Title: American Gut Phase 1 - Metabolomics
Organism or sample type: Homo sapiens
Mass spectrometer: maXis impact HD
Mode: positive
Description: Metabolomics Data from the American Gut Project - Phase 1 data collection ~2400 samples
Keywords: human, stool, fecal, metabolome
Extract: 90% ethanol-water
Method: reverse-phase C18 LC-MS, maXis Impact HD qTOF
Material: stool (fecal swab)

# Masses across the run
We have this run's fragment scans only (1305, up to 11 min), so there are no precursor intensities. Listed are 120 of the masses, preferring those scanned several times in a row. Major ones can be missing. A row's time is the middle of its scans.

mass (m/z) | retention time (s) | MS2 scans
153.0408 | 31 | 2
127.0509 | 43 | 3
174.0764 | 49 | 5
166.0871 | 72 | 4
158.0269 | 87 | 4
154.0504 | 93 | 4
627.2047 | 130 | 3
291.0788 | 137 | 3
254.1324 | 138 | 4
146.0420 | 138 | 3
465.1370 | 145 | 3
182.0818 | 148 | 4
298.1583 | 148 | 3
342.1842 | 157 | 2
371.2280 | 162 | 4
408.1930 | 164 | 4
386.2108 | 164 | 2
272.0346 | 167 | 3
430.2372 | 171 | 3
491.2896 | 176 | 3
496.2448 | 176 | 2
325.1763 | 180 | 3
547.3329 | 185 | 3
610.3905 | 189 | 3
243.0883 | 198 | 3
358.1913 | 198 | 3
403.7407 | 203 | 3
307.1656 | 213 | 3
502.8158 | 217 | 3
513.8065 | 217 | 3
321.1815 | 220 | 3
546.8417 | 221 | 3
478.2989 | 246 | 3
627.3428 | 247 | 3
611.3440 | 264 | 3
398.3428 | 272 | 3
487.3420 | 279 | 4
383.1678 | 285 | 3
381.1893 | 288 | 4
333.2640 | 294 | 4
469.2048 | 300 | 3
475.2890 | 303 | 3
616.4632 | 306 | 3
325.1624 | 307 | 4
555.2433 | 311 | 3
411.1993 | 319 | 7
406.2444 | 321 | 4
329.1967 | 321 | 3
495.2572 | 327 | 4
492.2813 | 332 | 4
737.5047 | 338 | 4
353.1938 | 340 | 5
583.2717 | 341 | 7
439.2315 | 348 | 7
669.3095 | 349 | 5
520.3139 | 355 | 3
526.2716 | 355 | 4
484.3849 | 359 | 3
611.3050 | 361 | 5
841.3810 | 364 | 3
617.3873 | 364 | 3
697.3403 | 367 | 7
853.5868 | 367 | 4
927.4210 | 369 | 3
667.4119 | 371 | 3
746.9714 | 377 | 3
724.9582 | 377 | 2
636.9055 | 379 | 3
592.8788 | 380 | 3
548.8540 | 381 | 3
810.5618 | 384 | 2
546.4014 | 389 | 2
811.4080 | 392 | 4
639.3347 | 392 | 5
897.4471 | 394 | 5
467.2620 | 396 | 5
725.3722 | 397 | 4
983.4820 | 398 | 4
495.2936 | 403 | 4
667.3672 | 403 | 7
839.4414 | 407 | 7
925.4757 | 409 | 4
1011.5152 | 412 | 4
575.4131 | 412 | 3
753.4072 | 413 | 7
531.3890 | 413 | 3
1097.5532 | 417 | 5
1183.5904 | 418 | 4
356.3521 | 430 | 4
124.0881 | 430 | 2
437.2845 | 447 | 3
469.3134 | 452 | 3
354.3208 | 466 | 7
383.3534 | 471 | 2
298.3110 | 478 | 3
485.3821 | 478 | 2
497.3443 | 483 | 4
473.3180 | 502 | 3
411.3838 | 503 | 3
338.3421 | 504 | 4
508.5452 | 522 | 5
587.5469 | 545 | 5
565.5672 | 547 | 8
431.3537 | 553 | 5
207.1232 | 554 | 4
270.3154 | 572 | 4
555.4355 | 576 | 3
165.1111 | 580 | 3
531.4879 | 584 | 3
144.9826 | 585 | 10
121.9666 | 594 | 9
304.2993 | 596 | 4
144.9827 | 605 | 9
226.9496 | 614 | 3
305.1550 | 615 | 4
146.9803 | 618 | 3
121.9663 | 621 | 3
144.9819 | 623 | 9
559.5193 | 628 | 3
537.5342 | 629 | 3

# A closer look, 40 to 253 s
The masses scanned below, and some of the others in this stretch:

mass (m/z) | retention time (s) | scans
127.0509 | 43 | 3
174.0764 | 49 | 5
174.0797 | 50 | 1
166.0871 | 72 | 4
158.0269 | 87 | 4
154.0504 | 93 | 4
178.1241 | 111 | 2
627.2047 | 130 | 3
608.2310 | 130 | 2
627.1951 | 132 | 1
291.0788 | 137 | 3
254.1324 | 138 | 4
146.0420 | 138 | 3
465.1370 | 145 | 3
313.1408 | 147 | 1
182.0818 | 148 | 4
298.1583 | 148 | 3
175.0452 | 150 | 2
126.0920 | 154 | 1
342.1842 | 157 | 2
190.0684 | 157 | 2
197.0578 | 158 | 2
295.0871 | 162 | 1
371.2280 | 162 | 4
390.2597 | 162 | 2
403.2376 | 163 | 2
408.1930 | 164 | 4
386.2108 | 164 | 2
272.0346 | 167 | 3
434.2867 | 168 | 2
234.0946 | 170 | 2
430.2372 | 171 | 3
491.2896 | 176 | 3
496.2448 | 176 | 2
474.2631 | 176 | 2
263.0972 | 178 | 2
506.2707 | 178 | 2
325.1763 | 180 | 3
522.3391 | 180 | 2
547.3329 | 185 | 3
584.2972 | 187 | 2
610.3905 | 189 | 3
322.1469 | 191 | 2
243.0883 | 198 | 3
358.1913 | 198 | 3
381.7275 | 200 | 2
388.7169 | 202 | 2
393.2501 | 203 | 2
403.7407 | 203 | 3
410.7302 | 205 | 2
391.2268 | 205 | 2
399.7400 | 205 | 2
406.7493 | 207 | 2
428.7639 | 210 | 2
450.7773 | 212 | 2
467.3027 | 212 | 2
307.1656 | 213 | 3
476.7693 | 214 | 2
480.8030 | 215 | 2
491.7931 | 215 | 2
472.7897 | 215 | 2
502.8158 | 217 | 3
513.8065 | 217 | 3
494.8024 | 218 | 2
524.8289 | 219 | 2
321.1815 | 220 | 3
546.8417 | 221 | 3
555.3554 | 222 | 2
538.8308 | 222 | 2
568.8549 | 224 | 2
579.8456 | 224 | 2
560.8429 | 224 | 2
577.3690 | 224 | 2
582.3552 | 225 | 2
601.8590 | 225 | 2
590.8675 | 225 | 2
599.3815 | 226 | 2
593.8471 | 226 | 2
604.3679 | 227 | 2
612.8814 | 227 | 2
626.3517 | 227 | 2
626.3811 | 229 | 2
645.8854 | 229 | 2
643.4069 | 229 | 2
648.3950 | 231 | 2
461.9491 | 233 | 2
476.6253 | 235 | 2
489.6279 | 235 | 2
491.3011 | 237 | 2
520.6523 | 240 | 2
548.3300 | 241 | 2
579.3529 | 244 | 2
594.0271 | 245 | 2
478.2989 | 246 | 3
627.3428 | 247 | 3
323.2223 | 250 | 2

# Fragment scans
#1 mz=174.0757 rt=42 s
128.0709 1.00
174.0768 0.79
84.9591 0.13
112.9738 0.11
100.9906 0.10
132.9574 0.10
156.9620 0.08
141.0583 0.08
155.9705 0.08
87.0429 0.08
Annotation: Ion C7H12NO4+, likely [M+H]+ of C7H11NO4; structure open. (p = 0.92).
Peak assignments: m/z 174.0768 precursor; m/z 128.0709 C6H10NO2+ loss of CH2O2; m/z 87.0429 C4H7O2+ loss of C3H5NO2

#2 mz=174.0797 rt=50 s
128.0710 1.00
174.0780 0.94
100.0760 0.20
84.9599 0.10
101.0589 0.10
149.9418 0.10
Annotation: Unknown.

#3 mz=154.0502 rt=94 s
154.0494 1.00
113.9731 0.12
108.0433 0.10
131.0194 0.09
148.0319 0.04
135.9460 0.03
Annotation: Ion C7H8NO3+, likely [M+H]+ of C7H7NO3; structure open.

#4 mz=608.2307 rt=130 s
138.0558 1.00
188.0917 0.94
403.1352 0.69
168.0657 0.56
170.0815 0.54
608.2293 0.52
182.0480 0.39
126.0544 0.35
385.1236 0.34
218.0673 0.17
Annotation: Ion formula probably C24H38N3O15+. This scan alone may not settle the call. (p = 0.65).
Peak assignments: m/z 608.2293 precursor; m/z 403.1352 C16H23N2O10+; m/z 385.1236 C16H21N2O9+; m/z 218.0673 C11H10N2O3+•; m/z 188.0917 C8H14NO4+; m/z 182.0480 C11H6N2O+•; m/z 170.0815 C8H12NO3+; m/z 168.0657 C8H10NO3+; m/z 126.0544 C6H8NO2+

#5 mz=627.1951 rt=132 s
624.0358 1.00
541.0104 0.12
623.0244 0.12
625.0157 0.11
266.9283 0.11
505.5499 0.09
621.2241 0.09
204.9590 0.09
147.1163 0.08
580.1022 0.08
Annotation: Low-mass fragments fit 147.1163 C11H15+.

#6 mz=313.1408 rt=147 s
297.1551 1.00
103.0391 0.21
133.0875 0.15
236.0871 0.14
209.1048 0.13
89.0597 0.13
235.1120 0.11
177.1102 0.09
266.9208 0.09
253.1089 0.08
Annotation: Low-mass fragments fit 103.0391 C4H7O3+, 89.0597 C4H9O2+.

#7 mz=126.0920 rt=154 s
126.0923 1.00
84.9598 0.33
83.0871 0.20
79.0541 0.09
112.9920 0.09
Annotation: Ion formula probably C7H12NO+. This scan alone may not settle the call.

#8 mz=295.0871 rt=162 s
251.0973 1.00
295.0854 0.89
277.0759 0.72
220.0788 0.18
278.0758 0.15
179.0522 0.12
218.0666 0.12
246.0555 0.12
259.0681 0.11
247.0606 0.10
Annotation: Losses from the precursor: H2O to 277.0759, CO2 to 251.0973.

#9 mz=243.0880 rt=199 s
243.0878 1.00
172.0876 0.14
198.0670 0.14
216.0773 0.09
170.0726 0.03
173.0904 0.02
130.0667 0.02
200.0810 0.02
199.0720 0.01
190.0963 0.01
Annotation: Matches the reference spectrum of lumichrome. Formula C12H10N4O2, ion [M+H]+, structure O=c1[nH]c(=O)c2nc3cc(C)c(C)cc3nc2[nH]1.
Peak assignments: m/z 243.0878 precursor; m/z 216.0773 C11H10N3O2+ loss of HCN; m/z 200.0810 C11H10N3O+ loss of HNCO; m/z 198.0670 C11H8N3O+ loss of CH3NO; m/z 172.0876 C10H10N3+ loss of C2HNO2

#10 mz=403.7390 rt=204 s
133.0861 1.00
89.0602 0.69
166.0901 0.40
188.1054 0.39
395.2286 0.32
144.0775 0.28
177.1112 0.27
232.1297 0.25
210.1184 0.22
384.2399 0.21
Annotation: Low-mass fragments fit 89.0602 C4H9O2+. Often a marker: 89.0602 (polyethylene glycol unit); isomers are possible.

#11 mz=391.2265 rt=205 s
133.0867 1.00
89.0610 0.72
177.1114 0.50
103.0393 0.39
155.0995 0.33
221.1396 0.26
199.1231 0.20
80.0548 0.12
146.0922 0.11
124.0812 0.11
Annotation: Probably not a sample metabolite as such: magnesium adduct ion, MgC14H36N2O7Na+. (p = 0.58)

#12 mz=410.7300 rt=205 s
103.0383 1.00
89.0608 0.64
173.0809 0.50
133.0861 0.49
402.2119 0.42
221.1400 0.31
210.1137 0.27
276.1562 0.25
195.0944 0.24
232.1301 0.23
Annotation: Low-mass fragments fit 103.0383 C4H7O3+.

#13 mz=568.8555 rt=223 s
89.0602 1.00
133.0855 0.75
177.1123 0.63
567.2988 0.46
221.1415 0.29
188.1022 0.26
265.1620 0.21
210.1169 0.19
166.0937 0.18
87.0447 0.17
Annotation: Low-mass fragments fit 89.0602 C4H9O2+, 87.0447 C4H7O2+. Often a marker: 89.0602 (polyethylene glycol unit); isomers are possible.

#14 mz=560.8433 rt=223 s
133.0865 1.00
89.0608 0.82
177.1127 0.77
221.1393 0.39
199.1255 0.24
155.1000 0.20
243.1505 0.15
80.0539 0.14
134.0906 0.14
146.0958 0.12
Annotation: Low-mass fragments fit 146.0958 C10H12N+.

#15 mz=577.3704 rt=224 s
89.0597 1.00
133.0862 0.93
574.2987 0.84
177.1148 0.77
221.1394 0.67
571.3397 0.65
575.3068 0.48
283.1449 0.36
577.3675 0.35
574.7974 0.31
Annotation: Low-mass fragments fit 89.0597 C4H9O2+. Often a marker: 89.0597 (polyethylene glycol unit); isomers are possible.

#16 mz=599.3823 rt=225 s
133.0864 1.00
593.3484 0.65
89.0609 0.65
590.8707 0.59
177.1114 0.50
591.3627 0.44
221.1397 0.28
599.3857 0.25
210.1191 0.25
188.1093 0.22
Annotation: Unknown.

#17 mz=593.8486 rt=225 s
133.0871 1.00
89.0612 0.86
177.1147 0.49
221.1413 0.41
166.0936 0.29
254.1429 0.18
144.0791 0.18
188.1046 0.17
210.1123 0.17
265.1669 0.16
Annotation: Not annotated.

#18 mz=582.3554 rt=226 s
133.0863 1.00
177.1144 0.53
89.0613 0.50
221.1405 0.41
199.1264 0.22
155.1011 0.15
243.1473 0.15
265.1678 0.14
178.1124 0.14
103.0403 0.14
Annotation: Not annotated.

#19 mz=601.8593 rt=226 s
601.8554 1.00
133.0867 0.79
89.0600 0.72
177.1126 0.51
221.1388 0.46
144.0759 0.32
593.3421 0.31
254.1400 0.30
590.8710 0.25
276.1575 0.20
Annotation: Low-mass fragments fit 144.0759 C5H10N3O2+, 89.0600 C4H9O2+. Often a marker: 89.0600 (polyethylene glycol unit); isomers are possible.

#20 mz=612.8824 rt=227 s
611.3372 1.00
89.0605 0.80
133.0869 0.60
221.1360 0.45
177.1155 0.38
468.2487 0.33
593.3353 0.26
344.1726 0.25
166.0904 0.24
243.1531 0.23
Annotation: Low-mass fragments fit 89.0605 C4H9O2+. Often a marker: 89.0605 (polyethylene glycol unit); isomers are possible.

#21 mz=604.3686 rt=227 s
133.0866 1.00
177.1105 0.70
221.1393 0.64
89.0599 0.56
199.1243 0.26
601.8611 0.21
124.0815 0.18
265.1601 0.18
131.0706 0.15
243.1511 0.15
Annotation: Ion formula probably C30H54NO11+. This scan alone may not settle the call. (p = 0.83).
Peak assignments: m/z 221.1393 C10H21O5+; m/z 131.0706 C6H11O3+; m/z 89.0599 C4H9O2+

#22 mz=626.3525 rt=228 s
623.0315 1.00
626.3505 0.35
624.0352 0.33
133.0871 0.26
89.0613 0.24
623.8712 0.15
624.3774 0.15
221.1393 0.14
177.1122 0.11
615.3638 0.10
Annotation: Ion formula probably C32H52NO11+. This scan alone may not settle the call. Much of the strong signal is not assigned to this ion.

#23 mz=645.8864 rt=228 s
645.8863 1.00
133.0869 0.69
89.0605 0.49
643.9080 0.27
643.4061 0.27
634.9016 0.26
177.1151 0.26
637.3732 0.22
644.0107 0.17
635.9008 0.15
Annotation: Low-mass fragments fit 89.0605 C4H9O2+. Often a marker: 89.0605 (polyethylene glycol unit); isomers are possible.

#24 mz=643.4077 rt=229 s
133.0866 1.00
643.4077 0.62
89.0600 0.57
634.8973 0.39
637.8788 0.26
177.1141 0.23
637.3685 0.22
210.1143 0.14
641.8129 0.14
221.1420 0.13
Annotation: Ion formula probably C34H59O11+. This scan alone may not settle the call. (p = 0.63).
Peak assignments: m/z 643.4077 precursor; m/z 89.0600 C4H9O2+

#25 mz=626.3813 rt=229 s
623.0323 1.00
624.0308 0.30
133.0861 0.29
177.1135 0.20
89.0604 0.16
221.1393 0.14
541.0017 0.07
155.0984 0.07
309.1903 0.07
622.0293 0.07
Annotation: Low-mass fragments fit 89.0604 C4H9O2+. Often a marker: 89.0604 (polyethylene glycol unit); isomers are possible.

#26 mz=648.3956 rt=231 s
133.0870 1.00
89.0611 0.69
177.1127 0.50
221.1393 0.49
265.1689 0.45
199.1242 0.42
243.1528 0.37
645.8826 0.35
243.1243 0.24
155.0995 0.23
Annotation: Ion formula probably C32H58NO12+. This scan alone may not settle the call.

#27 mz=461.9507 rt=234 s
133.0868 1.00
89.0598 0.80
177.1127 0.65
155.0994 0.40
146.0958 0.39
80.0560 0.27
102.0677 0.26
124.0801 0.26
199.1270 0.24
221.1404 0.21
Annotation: Low-mass fragments fit 146.0958 C10H12N+, 89.0598 C4H9O2+. Often a marker: 89.0598 (polyethylene glycol unit); isomers are possible.

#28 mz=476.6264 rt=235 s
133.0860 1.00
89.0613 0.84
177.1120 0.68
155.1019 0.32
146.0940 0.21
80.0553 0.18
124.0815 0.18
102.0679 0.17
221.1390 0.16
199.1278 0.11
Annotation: Unassigned.

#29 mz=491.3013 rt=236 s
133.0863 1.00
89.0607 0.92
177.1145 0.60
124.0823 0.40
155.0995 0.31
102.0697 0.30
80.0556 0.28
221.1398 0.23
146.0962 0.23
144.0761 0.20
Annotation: Low-mass fragments fit 146.0962 C10H12N+, 144.0761 C5H10N3O2+.

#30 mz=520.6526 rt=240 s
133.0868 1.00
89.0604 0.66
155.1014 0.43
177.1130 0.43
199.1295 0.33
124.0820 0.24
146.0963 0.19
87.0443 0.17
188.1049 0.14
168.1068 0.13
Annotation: Low-mass fragments fit 146.0963 C10H12N+, 89.0604 C4H9O2+, 87.0443 C4H7O2+. Often a marker: 89.0604 (polyethylene glycol unit); isomers are possible.

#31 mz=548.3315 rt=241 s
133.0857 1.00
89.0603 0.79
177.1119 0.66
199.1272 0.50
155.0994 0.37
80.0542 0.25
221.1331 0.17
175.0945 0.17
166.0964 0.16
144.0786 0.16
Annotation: Low-mass fragments fit 166.0964 C8H12N3O+, 89.0603 C4H9O2+. Often a marker: 89.0603 (polyethylene glycol unit); isomers are possible.

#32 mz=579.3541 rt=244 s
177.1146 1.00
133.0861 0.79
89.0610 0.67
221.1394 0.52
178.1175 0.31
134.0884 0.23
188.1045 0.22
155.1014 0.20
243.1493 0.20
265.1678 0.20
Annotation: Ion formula probably C32H51O9+. This scan alone may not settle the call. Much of the strong signal is not assigned to this ion.

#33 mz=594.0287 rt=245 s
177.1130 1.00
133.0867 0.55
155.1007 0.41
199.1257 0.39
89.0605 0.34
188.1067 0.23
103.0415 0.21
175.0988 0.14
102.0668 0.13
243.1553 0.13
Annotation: Low-mass fragments fit 89.0605 C4H9O2+. Often a marker: 89.0605 (polyethylene glycol unit); isomers are possible.

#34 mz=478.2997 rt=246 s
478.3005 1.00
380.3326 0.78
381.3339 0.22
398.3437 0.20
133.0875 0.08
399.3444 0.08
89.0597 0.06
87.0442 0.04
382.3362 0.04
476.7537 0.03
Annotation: Ion formula probably C27H44NO4S+. This scan alone may not settle the call. (p = 0.69).
Peak assignments: m/z 478.3005 precursor; m/z 380.3326 C27H42N+ loss of H2O4S; m/z 87.0442 C4H7O2+

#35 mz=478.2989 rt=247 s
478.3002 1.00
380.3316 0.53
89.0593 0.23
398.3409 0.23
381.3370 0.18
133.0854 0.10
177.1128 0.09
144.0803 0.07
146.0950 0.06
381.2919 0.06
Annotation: Ion formula probably C27H44NO4S+. (p = 0.57).
Peak assignments: m/z 478.3002 precursor; m/z 398.3409 C27H44NO+ loss of SO3; m/z 380.3316 C27H42N+ loss of H2O4S; m/z 144.0803 C10H10N+

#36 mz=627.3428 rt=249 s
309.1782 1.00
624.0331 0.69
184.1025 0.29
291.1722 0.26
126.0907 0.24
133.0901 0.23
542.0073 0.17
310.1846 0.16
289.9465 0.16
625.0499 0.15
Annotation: No annotation.

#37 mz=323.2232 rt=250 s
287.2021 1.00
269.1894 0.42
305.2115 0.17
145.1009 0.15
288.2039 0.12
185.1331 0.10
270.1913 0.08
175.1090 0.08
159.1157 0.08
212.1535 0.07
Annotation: Ion formula probably C19H31O4+.

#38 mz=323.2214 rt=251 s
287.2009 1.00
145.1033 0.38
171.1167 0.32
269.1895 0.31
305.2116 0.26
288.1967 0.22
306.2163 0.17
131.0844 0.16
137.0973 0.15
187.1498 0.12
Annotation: Ion formula C19H31O4+; adduct and structure open. (p = 0.99).
Peak assignments: m/z 305.2116 C19H29O3+ loss of H2O; m/z 287.2009 C19H27O2+ loss of 2 H2O; m/z 269.1895 C19H25O+ loss of 3 H2O; m/z 171.1167 C13H15+; m/z 131.0844 C10H11+ loss of C9H20O4

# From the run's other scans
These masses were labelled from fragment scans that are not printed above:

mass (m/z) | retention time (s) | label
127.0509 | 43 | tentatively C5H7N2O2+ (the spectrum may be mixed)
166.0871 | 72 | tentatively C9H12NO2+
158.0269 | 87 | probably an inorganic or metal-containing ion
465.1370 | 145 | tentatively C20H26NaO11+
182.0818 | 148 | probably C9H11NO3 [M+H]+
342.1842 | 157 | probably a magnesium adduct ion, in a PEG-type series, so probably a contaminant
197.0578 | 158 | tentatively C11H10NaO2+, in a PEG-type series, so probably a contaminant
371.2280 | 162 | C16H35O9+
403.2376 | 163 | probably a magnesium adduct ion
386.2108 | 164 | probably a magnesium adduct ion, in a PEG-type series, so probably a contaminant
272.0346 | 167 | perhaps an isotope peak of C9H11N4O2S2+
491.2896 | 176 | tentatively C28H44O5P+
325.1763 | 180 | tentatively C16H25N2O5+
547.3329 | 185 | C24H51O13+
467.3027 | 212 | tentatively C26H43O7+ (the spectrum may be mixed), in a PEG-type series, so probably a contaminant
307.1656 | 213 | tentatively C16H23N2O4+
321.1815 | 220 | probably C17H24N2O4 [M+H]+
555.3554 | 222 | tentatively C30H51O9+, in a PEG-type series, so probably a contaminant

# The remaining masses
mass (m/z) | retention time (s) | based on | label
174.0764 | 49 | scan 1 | probably C7H11NO4 [M+H]+
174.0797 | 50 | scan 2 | no label
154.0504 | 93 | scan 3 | probably C7H7NO3 [M+H]+
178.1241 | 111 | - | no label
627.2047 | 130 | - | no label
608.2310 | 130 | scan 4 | tentatively C24H38N3O15+
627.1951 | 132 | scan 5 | no label
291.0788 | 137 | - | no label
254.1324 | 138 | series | probably an ethoxylated polymer, in a series with steps of C2H4O
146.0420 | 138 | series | probably an ethoxylated polymer, in a series with steps of C2H4O
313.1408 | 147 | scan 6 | no label
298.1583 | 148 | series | probably an ethoxylated polymer, in a series with steps of C2H4O
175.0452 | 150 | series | probably an ethoxylated polymer, in a series with steps of C2H4O
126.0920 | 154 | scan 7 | tentatively C7H12NO+
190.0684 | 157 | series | probably an ethoxylated polymer, in a series with steps of C2H4O
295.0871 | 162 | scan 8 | no label
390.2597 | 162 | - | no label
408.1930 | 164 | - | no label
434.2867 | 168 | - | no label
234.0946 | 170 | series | probably an ethoxylated polymer, in a series with steps of C2H4O
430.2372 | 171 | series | probably an ethoxylated polymer, in a series with steps of C2H4O
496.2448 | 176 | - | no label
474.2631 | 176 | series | probably an ethoxylated polymer, in a series with steps of C2H4O
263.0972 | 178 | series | probably an ethoxylated polymer, in a series with steps of C2H4O
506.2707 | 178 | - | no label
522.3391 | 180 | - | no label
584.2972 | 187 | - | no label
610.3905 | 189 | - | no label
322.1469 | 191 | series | probably an ethoxylated polymer, in a series with steps of C2H4O
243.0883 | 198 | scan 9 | putatively lumichrome, C12H10N4O2 [M+H]+
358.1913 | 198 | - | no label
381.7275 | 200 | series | probably an ethoxylated polymer, in a series with steps of C2H4O
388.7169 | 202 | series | probably an ethoxylated polymer, in a series with steps of C2H4O
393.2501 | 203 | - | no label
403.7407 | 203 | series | probably an ethoxylated polymer, in a series with steps of C2H4O
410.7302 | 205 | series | probably an ethoxylated polymer, in a series with steps of C2H4O
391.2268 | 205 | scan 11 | probably a magnesium adduct ion, in a PEG-type series, so probably a contaminant
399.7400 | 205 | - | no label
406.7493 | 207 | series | probably an ethoxylated polymer, in a series with steps of C2H4O
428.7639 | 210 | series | probably an ethoxylated polymer, in a series with steps of C2H4O
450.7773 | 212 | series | probably an ethoxylated polymer, in a series with steps of C2H4O
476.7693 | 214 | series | probably an ethoxylated polymer, in a series with steps of C2H4O
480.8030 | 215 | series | probably an ethoxylated polymer, in a series with steps of C2H4O
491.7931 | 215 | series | probably an ethoxylated polymer, in a series with steps of C2H4O
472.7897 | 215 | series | probably an ethoxylated polymer, in a series with steps of C2H4O
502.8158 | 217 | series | probably an ethoxylated polymer, in a series with steps of C2H4O
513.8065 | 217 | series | probably an ethoxylated polymer, in a series with steps of C2H4O
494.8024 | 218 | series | probably an ethoxylated polymer, in a series with steps of C2H4O
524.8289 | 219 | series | probably an ethoxylated polymer, in a series with steps of C2H4O
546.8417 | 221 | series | probably an ethoxylated polymer, in a series with steps of C2H4O
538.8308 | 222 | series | probably an ethoxylated polymer, in a series with steps of C2H4O
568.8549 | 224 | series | probably an ethoxylated polymer, in a series with steps of C2H4O
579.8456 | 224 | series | probably an ethoxylated polymer, in a series with steps of C2H4O
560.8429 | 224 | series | probably an ethoxylated polymer, in a series with steps of C2H4O
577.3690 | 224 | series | probably an ethoxylated polymer, in a series with steps of C2H4O
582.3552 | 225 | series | probably an ethoxylated polymer, in a series with steps of C2H4O
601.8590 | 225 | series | probably an ethoxylated polymer, in a series with steps of C2H4O
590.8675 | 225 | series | probably an ethoxylated polymer, in a series with steps of C2H4O
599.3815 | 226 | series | probably an ethoxylated polymer, in a series with steps of C2H4O
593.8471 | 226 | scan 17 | no label
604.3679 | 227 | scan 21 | tentatively C30H54NO11+, in a PEG-type series, so probably a contaminant
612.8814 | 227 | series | probably an ethoxylated polymer, in a series with steps of C2H4O
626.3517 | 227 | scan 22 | tentatively C32H52NO11+ (the spectrum may be mixed)
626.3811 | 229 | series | probably an ethoxylated polymer, in a series with steps of C2H4O
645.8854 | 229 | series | probably an ethoxylated polymer, in a series with steps of C2H4O
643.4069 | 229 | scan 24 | tentatively C34H59O11+, in a PEG-type series, so probably a contaminant
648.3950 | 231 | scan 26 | tentatively C32H58NO12+, in a PEG-type series, so probably a contaminant
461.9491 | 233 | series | probably an ethoxylated polymer, in a series with steps of C2H4O
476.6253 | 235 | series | probably an ethoxylated polymer, in a series with steps of C2H4O
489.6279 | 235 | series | probably an ethoxylated polymer, in a series with steps of C2H4O
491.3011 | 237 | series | probably an ethoxylated polymer, in a series with steps of C2H4O
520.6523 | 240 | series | probably an ethoxylated polymer, in a series with steps of C2H4O
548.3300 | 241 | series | probably an ethoxylated polymer, in a series with steps of C2H4O
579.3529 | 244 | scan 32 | tentatively C32H51O9+ (the spectrum may be mixed), in a PEG-type series, so probably a contaminant
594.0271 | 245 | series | probably an ethoxylated polymer, in a series with steps of C2H4O
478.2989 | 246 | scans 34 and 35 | tentatively C27H44NO4S+
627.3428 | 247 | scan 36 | no label
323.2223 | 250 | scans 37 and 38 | tentatively C19H31O4+